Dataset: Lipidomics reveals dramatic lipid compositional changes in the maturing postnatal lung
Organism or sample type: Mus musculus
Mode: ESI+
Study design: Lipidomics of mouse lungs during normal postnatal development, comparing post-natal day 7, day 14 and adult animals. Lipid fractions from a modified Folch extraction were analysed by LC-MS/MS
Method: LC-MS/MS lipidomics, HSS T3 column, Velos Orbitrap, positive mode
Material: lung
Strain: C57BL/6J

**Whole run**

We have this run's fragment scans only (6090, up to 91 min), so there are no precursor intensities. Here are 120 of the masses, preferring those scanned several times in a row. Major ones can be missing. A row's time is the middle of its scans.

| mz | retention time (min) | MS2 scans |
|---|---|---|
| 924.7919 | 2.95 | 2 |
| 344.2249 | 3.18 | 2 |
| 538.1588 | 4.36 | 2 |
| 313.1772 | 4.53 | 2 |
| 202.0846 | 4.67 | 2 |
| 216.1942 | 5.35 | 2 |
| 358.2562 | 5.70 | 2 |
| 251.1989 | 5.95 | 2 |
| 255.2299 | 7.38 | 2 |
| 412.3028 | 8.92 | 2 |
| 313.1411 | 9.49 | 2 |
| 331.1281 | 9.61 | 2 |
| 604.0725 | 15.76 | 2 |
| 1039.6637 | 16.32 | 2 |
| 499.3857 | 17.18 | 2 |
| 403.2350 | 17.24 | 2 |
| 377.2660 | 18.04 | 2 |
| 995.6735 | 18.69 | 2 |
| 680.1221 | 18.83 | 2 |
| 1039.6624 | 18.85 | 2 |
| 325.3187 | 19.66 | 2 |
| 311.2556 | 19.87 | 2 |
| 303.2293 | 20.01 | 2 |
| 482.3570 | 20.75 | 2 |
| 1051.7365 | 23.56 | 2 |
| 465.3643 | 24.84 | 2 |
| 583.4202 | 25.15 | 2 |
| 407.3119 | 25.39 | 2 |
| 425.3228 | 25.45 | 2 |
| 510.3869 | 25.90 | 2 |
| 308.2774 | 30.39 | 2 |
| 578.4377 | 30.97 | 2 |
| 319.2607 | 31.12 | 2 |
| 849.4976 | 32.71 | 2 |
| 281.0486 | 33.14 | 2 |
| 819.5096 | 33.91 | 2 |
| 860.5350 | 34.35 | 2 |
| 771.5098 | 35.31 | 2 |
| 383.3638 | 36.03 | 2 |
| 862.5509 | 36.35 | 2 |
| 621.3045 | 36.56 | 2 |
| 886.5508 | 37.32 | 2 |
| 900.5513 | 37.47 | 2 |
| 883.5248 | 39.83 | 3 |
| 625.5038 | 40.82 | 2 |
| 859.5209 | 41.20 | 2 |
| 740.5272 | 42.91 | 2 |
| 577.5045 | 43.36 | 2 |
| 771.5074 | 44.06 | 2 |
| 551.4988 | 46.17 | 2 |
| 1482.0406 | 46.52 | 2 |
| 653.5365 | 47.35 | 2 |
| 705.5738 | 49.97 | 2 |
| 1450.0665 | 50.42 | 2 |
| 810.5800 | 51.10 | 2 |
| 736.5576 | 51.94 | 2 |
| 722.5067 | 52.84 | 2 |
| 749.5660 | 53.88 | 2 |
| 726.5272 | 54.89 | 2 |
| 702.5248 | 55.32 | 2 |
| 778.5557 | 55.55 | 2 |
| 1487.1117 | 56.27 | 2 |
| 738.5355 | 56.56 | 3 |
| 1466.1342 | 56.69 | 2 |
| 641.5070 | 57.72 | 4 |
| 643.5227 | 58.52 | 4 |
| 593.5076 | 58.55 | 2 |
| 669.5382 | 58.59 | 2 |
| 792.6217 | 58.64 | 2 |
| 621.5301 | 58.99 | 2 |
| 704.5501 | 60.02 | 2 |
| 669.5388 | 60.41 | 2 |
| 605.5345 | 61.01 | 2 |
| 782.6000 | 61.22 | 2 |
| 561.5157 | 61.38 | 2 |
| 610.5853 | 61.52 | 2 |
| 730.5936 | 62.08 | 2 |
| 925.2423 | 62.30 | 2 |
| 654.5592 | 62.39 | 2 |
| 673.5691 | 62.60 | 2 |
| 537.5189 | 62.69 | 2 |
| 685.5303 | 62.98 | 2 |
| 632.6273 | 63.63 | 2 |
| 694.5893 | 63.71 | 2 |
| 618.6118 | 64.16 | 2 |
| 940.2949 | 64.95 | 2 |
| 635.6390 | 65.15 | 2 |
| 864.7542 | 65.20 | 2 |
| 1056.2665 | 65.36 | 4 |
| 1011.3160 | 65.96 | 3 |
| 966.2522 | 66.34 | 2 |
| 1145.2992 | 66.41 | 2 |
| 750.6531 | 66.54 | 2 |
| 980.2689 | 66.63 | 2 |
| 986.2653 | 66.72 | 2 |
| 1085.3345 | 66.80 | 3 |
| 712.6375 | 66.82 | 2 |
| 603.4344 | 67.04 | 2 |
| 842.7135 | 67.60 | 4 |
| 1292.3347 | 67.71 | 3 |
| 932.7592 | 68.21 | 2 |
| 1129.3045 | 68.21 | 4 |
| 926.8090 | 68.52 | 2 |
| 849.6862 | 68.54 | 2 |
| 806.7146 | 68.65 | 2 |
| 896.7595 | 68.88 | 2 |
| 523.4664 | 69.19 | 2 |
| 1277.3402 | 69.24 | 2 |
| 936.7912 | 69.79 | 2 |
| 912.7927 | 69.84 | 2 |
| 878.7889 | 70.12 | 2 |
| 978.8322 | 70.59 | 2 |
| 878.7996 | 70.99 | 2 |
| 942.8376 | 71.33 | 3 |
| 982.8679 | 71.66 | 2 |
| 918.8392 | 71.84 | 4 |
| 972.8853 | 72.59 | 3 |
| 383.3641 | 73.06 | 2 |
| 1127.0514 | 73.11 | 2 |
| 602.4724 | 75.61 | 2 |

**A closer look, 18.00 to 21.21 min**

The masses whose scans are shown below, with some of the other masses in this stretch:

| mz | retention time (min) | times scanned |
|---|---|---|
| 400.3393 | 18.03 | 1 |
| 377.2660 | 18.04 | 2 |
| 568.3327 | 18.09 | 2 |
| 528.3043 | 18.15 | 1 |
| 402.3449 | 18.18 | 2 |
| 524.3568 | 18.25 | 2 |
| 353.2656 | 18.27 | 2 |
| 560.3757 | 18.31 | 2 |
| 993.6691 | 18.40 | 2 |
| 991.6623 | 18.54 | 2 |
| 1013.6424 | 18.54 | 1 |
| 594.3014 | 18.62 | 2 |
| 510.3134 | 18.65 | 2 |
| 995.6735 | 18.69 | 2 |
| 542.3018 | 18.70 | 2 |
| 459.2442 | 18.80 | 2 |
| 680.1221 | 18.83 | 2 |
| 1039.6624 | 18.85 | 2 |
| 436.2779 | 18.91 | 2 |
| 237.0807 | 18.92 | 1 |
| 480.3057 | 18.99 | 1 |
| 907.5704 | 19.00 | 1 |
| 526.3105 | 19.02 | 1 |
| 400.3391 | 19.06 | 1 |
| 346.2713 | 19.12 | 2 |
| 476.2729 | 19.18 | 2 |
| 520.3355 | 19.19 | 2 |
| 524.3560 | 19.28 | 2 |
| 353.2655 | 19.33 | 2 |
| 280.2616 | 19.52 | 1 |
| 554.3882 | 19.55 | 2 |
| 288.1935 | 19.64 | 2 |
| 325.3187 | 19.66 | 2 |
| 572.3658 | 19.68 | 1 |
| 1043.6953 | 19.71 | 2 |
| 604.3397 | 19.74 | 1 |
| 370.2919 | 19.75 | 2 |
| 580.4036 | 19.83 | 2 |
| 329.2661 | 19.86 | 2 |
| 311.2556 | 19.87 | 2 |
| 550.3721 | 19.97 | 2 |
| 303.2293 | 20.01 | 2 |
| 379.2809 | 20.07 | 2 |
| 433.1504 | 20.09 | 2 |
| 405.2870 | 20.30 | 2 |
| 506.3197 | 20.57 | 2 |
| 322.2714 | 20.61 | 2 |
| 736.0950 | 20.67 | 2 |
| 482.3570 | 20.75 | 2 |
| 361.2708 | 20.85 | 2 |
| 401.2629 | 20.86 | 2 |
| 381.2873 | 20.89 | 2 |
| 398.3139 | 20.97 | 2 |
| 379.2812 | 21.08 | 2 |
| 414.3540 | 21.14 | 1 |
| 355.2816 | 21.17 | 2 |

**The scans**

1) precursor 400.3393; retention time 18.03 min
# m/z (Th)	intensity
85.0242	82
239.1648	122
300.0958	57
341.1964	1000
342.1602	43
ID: Ion formula probably C23H46NO4+. Much of the strong signal is not assigned to this ion.

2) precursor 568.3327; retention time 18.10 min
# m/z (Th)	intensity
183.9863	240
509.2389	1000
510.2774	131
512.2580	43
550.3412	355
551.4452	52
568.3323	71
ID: Ion formula probably C28H52NNaO7P+. This scan alone may not settle the call. Much of the strong signal is not assigned to this ion.

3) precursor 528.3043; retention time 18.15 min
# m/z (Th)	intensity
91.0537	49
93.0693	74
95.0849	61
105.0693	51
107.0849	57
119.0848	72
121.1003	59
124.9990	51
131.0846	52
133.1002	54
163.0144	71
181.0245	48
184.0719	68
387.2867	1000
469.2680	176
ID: Composition C27H47NO7P+; not identified further. Likely class: Glycerophospholipids.
Peak formulas, by exact mass:
- 91.0537: C7H7+
- 93.0693: C7H9+
- 95.0849: C7H11+
- 105.0693: C8H9+
- 107.0849: C8H11+
- 119.0848: C9H11+
- 121.1003: C9H13+
- 124.9990: C2H6O4P+
- 131.0846: C10H11+
- 133.1002: C10H13+
- 163.0144: C5H8O4P+
- 181.0245: C5H10O5P+
- 184.0719: C5H15NO4P+
- 387.2867: C25H39O3+
- 469.2680: C25H42O6P+ loss of C2H5NO

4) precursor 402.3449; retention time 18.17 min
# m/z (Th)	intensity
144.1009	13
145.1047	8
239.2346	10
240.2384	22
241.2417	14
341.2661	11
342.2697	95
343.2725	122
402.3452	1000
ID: Mass differences fit C3H9N to 343.2725. By mass alone: 144.1009 C7H14NO2+.

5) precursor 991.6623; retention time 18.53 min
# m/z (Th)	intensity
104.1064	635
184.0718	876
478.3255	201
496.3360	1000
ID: Composition C48H101N2O14P2+; not identified further. Likely class: Glycerophospholipids.
Peak formulas, by exact mass:
- 104.1064: C5H14NO+
- 184.0718: C5H15NO4P+
- 478.3255: C24H49NO6P+
- 496.3360: C24H51NO7P+

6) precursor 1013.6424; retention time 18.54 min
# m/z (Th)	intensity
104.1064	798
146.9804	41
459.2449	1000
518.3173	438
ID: Composition C48H100N2NaO14P2+; not identified further. Likely class: Glycerophospholipids.
Peak formulas, by exact mass:
- 104.1064: C5H14NO+
- 146.9804: C2H5NaO4P+
- 518.3173: C24H50NNaO7P+

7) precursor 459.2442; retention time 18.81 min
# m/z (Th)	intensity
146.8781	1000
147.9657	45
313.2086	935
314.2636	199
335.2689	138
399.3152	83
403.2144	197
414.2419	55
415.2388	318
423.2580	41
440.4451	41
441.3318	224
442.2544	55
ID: Ion formula probably C21H41NaO7P+. This scan alone may not settle the call.

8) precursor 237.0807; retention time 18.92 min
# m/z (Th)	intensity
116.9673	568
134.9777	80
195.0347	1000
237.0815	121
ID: Reads as inorganic or metal-containing ion.

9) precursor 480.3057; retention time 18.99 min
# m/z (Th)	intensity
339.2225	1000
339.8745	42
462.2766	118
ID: Ion formula probably C23H47NO7P+. This scan alone may not settle the call.

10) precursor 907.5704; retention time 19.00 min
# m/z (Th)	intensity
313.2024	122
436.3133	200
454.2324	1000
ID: Composition C42H89N2O14P2+; not identified further. This scan alone may not settle the call.
Peak formulas, by exact mass:
- 454.2324: C23H37NO6P+

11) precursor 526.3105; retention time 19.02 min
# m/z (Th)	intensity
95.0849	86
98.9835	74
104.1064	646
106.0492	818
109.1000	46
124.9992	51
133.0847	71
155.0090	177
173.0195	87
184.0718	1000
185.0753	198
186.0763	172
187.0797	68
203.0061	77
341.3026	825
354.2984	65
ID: Probably LPS 18:0, C24H48NO9P, as [M+H]+.
Peak formulas, by exact mass:
- 95.0849: C7H11+
- 98.9835: H4O4P+
- 104.1064: C5H14NO+
- 106.0492: C3H8NO3+
- 109.1000: C8H13+
- 124.9992: C2H6O4P+
- 133.0847: C6H13O3+
- 155.0090: C3H8O5P+
- 173.0195: C3H10O6P+
- 184.0718: C5H15NO4P+
- 341.3026: C21H41O3+
- 354.2984: C21H40NO3+

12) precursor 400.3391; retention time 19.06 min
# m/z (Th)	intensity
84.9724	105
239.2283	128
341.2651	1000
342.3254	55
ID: Composition C23H46NO4+; not identified further. Likely class: Fatty Acyls.
Peak formulas, by exact mass:
- 341.2651: C20H37O4+ loss of C3H9N

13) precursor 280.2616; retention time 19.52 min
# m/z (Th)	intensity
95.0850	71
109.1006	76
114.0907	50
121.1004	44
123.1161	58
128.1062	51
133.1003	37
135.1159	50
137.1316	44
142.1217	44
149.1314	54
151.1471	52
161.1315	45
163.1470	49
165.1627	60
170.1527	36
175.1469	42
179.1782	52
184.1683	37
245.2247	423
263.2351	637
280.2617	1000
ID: Composition C18H34NO+; not identified further. Likely class: Fatty Acyls.
Peak formulas, by exact mass:
- 95.0850: C7H11+
- 109.1006: C8H13+
- 114.0907: C6H12NO+
- 121.1004: C9H13+
- 123.1161: C9H15+
- 128.1062: C7H14NO+
- 133.1003: C10H13+
- 135.1159: C10H15+
- 137.1316: C10H17+
- 142.1217: C8H16NO+
- 149.1314: C11H17+
- 151.1471: C11H19+
- 163.1470: C12H19+
- 165.1627: C12H21+
- 170.1527: C10H20NO+
- 179.1782: C13H23+
- 184.1683: C11H22NO+ loss of C7H12
- 245.2247: C18H29+ loss of H2O + NH3
- 263.2351: C18H31O+ loss of NH3
- 280.2617: precursor

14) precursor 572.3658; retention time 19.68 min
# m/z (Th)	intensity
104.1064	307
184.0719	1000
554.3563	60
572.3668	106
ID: [M+H]+ of LPC 22:4, C30H54NO7P (rule-based lipid annotation). Double-bond position and branching are not determined.
Peak formulas, by exact mass:
- 104.1064: C5H14NO+
- 184.0719: C5H15NO4P+
- 554.3563: C30H53NO6P+ loss of H2O
- 572.3668: precursor

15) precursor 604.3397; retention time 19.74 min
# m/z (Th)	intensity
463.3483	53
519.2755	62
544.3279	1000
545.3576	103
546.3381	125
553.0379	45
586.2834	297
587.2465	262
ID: Formula candidates: C26H55NO12P+ 0.11.

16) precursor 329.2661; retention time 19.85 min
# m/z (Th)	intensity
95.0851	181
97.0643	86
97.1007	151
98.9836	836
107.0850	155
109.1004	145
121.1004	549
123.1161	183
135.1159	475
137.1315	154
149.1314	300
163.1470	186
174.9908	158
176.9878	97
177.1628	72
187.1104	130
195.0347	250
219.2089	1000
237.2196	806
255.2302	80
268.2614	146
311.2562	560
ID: Likely formula C19H36O4 ([M+H]+, ion C19H37O4+). Likely class: Glycerolipids.
Peak formulas, by exact mass:
- 95.0851: C7H11+
- 97.0643: C6H9O+
- 97.1007: C7H13+
- 107.0850: C8H11+
- 109.1004: C8H13+
- 121.1004: C9H13+
- 123.1161: C9H15+
- 135.1159: C10H15+
- 137.1315: C10H17+
- 149.1314: C11H17+
- 163.1470: C12H19+
- 177.1628: C13H21+
- 219.2089: C16H27+
- 237.2196: C16H29O+ loss of C3H8O3
- 255.2302: C16H31O2+ loss of C3H6O2
- 311.2562: C19H35O3+ loss of H2O

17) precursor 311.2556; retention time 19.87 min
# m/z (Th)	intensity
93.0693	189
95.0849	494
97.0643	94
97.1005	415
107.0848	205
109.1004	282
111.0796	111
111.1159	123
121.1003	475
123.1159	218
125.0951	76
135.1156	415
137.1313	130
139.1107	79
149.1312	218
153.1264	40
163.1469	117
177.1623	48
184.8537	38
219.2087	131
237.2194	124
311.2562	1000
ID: Appears at about the same time as scan 16, and together they fit one molecule, C19H36O4, as [M+H]+ there and [M+H-H2O]+ here. The ion is then C19H35O3+.
Peak formulas, by exact mass:
- 93.0693: C7H9+
- 95.0849: C7H11+
- 97.0643: C6H9O+
- 97.1005: C7H13+
- 107.0848: C8H11+
- 109.1004: C8H13+
- 111.0796: C7H11O+
- 111.1159: C8H15+
- 121.1003: C9H13+
- 123.1159: C9H15+
- 125.0951: C8H13O+
- 135.1156: C10H15+
- 137.1313: C10H17+
- 139.1107: C9H15O+
- 149.1312: C11H17+
- 153.1264: C10H17O+
- 163.1469: C12H19+
- 177.1623: C13H21+
- 219.2087: C16H27+ loss of C3H8O3
- 237.2194: C16H29O+ loss of C3H6O2
- 311.2562: precursor

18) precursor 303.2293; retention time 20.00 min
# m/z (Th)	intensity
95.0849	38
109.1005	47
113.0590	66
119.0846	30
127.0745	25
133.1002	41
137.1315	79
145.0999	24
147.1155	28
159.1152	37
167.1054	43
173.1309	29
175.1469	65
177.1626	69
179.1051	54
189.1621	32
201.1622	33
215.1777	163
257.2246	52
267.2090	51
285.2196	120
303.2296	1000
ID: Composition C20H31O2+; not identified further.
Peak formulas, by exact mass:
- 95.0849: C7H11+
- 109.1005: C8H13+
- 113.0590: C6H9O2+
- 119.0846: C9H11+
- 127.0745: C7H11O2+
- 133.1002: C10H13+
- 137.1315: C10H17+
- 145.0999: C11H13+
- 147.1155: C11H15+
- 159.1152: C12H15+
- 167.1054: C10H15O2+
- 173.1309: C13H17+
- 175.1469: C13H19+
- 177.1626: C13H21+
- 179.1051: C11H15O2+
- 189.1621: C14H21+
- 201.1622: C15H21+
- 215.1777: C16H23+ loss of C4H8O2
- 257.2246: C19H29+ loss of CH2O2
- 267.2090: C20H27+ loss of 2 H2O
- 285.2196: C20H29O+ loss of H2O
- 303.2296: precursor
Candidates for C20H30O2 [M+H]+, with the chance of each:
- CC(C=CC1=C(C)CCCC1(C)C)=CC=CC(C)C(=O)CO (in silico), p=0.11
- not listed, p=0.89

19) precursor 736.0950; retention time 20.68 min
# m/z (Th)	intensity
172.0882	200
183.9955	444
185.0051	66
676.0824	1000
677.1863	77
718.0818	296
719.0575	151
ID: Formula candidates: C22H32N3O21P2+ 0.30.

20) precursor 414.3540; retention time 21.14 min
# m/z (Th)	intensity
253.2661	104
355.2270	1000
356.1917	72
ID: Ion formula probably C24H48NO4+. This scan alone may not settle the call. Much of the strong signal is not assigned to this ion.

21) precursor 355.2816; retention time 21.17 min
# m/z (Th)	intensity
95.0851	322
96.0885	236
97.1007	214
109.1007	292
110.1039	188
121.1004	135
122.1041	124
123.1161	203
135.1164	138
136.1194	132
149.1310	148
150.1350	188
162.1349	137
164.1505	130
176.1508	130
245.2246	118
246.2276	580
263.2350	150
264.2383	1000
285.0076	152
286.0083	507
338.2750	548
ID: Ion formula probably C21H39O4+. Much of the strong signal is not assigned to this ion.

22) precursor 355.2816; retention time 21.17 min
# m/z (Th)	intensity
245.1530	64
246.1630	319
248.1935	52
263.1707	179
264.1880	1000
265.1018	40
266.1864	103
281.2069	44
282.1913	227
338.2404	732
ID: Ion formula probably C21H39O4+. This scan alone may not settle the call. Much of the strong signal is not assigned to this ion.

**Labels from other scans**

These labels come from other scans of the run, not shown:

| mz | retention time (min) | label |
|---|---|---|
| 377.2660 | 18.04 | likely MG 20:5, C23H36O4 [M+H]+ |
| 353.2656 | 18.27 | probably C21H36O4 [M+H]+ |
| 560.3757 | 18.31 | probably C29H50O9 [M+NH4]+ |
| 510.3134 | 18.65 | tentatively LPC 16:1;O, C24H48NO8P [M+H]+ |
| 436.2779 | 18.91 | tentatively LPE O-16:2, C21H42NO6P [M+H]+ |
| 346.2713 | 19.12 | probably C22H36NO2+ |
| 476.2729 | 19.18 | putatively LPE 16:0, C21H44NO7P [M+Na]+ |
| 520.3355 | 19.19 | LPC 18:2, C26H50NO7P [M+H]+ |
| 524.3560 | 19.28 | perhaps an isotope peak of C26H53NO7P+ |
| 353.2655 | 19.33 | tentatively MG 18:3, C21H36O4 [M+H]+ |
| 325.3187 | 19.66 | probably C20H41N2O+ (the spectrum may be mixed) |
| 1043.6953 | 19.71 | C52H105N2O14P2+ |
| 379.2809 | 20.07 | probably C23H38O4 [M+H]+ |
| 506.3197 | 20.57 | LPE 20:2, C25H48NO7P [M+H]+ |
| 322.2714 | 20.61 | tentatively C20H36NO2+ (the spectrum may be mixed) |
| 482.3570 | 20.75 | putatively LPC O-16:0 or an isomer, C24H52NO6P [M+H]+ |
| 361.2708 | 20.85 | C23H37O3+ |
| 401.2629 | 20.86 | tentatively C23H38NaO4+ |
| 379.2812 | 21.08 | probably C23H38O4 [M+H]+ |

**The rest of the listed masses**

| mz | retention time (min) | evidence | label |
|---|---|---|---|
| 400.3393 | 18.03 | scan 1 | tentatively C23H46NO4+ (the spectrum may be mixed) |
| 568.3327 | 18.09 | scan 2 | tentatively C28H52NNaO7P+ (the spectrum may be mixed) |
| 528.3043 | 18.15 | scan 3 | C27H47NO7P+ |
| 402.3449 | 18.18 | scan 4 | unassigned |
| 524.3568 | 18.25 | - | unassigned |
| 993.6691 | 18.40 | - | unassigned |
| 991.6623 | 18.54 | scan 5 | C48H101N2O14P2+ |
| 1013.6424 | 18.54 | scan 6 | C48H100N2NaO14P2+ |
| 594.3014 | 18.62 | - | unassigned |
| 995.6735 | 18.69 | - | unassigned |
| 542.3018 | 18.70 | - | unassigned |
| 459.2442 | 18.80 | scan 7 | tentatively C21H41NaO7P+ |
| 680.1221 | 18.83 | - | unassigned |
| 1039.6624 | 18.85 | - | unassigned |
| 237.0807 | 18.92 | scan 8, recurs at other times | probably an inorganic or metal-containing ion (perhaps background, or a peak's tail) |
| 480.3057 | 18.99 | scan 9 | tentatively C23H47NO7P+ |
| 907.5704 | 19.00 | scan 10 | probably C42H89N2O14P2+ |
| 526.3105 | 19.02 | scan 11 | likely LPS 18:0, C24H48NO9P [M+H]+ |
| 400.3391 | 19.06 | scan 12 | C23H46NO4+ |
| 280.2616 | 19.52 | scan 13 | C18H34NO+ |
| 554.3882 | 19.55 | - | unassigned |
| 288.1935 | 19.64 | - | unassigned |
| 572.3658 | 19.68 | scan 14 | LPC 22:4, C30H54NO7P [M+H]+ |
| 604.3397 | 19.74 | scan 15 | unassigned |
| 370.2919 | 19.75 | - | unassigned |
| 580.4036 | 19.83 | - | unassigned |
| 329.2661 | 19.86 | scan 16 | probably C19H36O4 [M+H]+ |
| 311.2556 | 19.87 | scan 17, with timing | probably [M+H-H2O]+ of the molecule that gives 329.2661 (C19H36O4) |
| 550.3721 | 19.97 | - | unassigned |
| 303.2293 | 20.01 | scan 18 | C20H31O2+ |
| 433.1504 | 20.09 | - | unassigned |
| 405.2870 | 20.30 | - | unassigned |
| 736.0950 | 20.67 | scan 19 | unassigned |
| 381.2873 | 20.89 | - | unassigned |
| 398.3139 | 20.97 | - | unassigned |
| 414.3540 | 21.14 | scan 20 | tentatively C24H48NO4+ (the spectrum may be mixed) |
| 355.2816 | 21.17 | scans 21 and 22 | tentatively C21H39O4+ (the spectrum may be mixed) |

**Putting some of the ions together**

- At 19.86 min, 2 masses probably come from one molecule, C19H36O4: 329.2661 [M+H]+ and 311.2556 [M+H-H2O]+.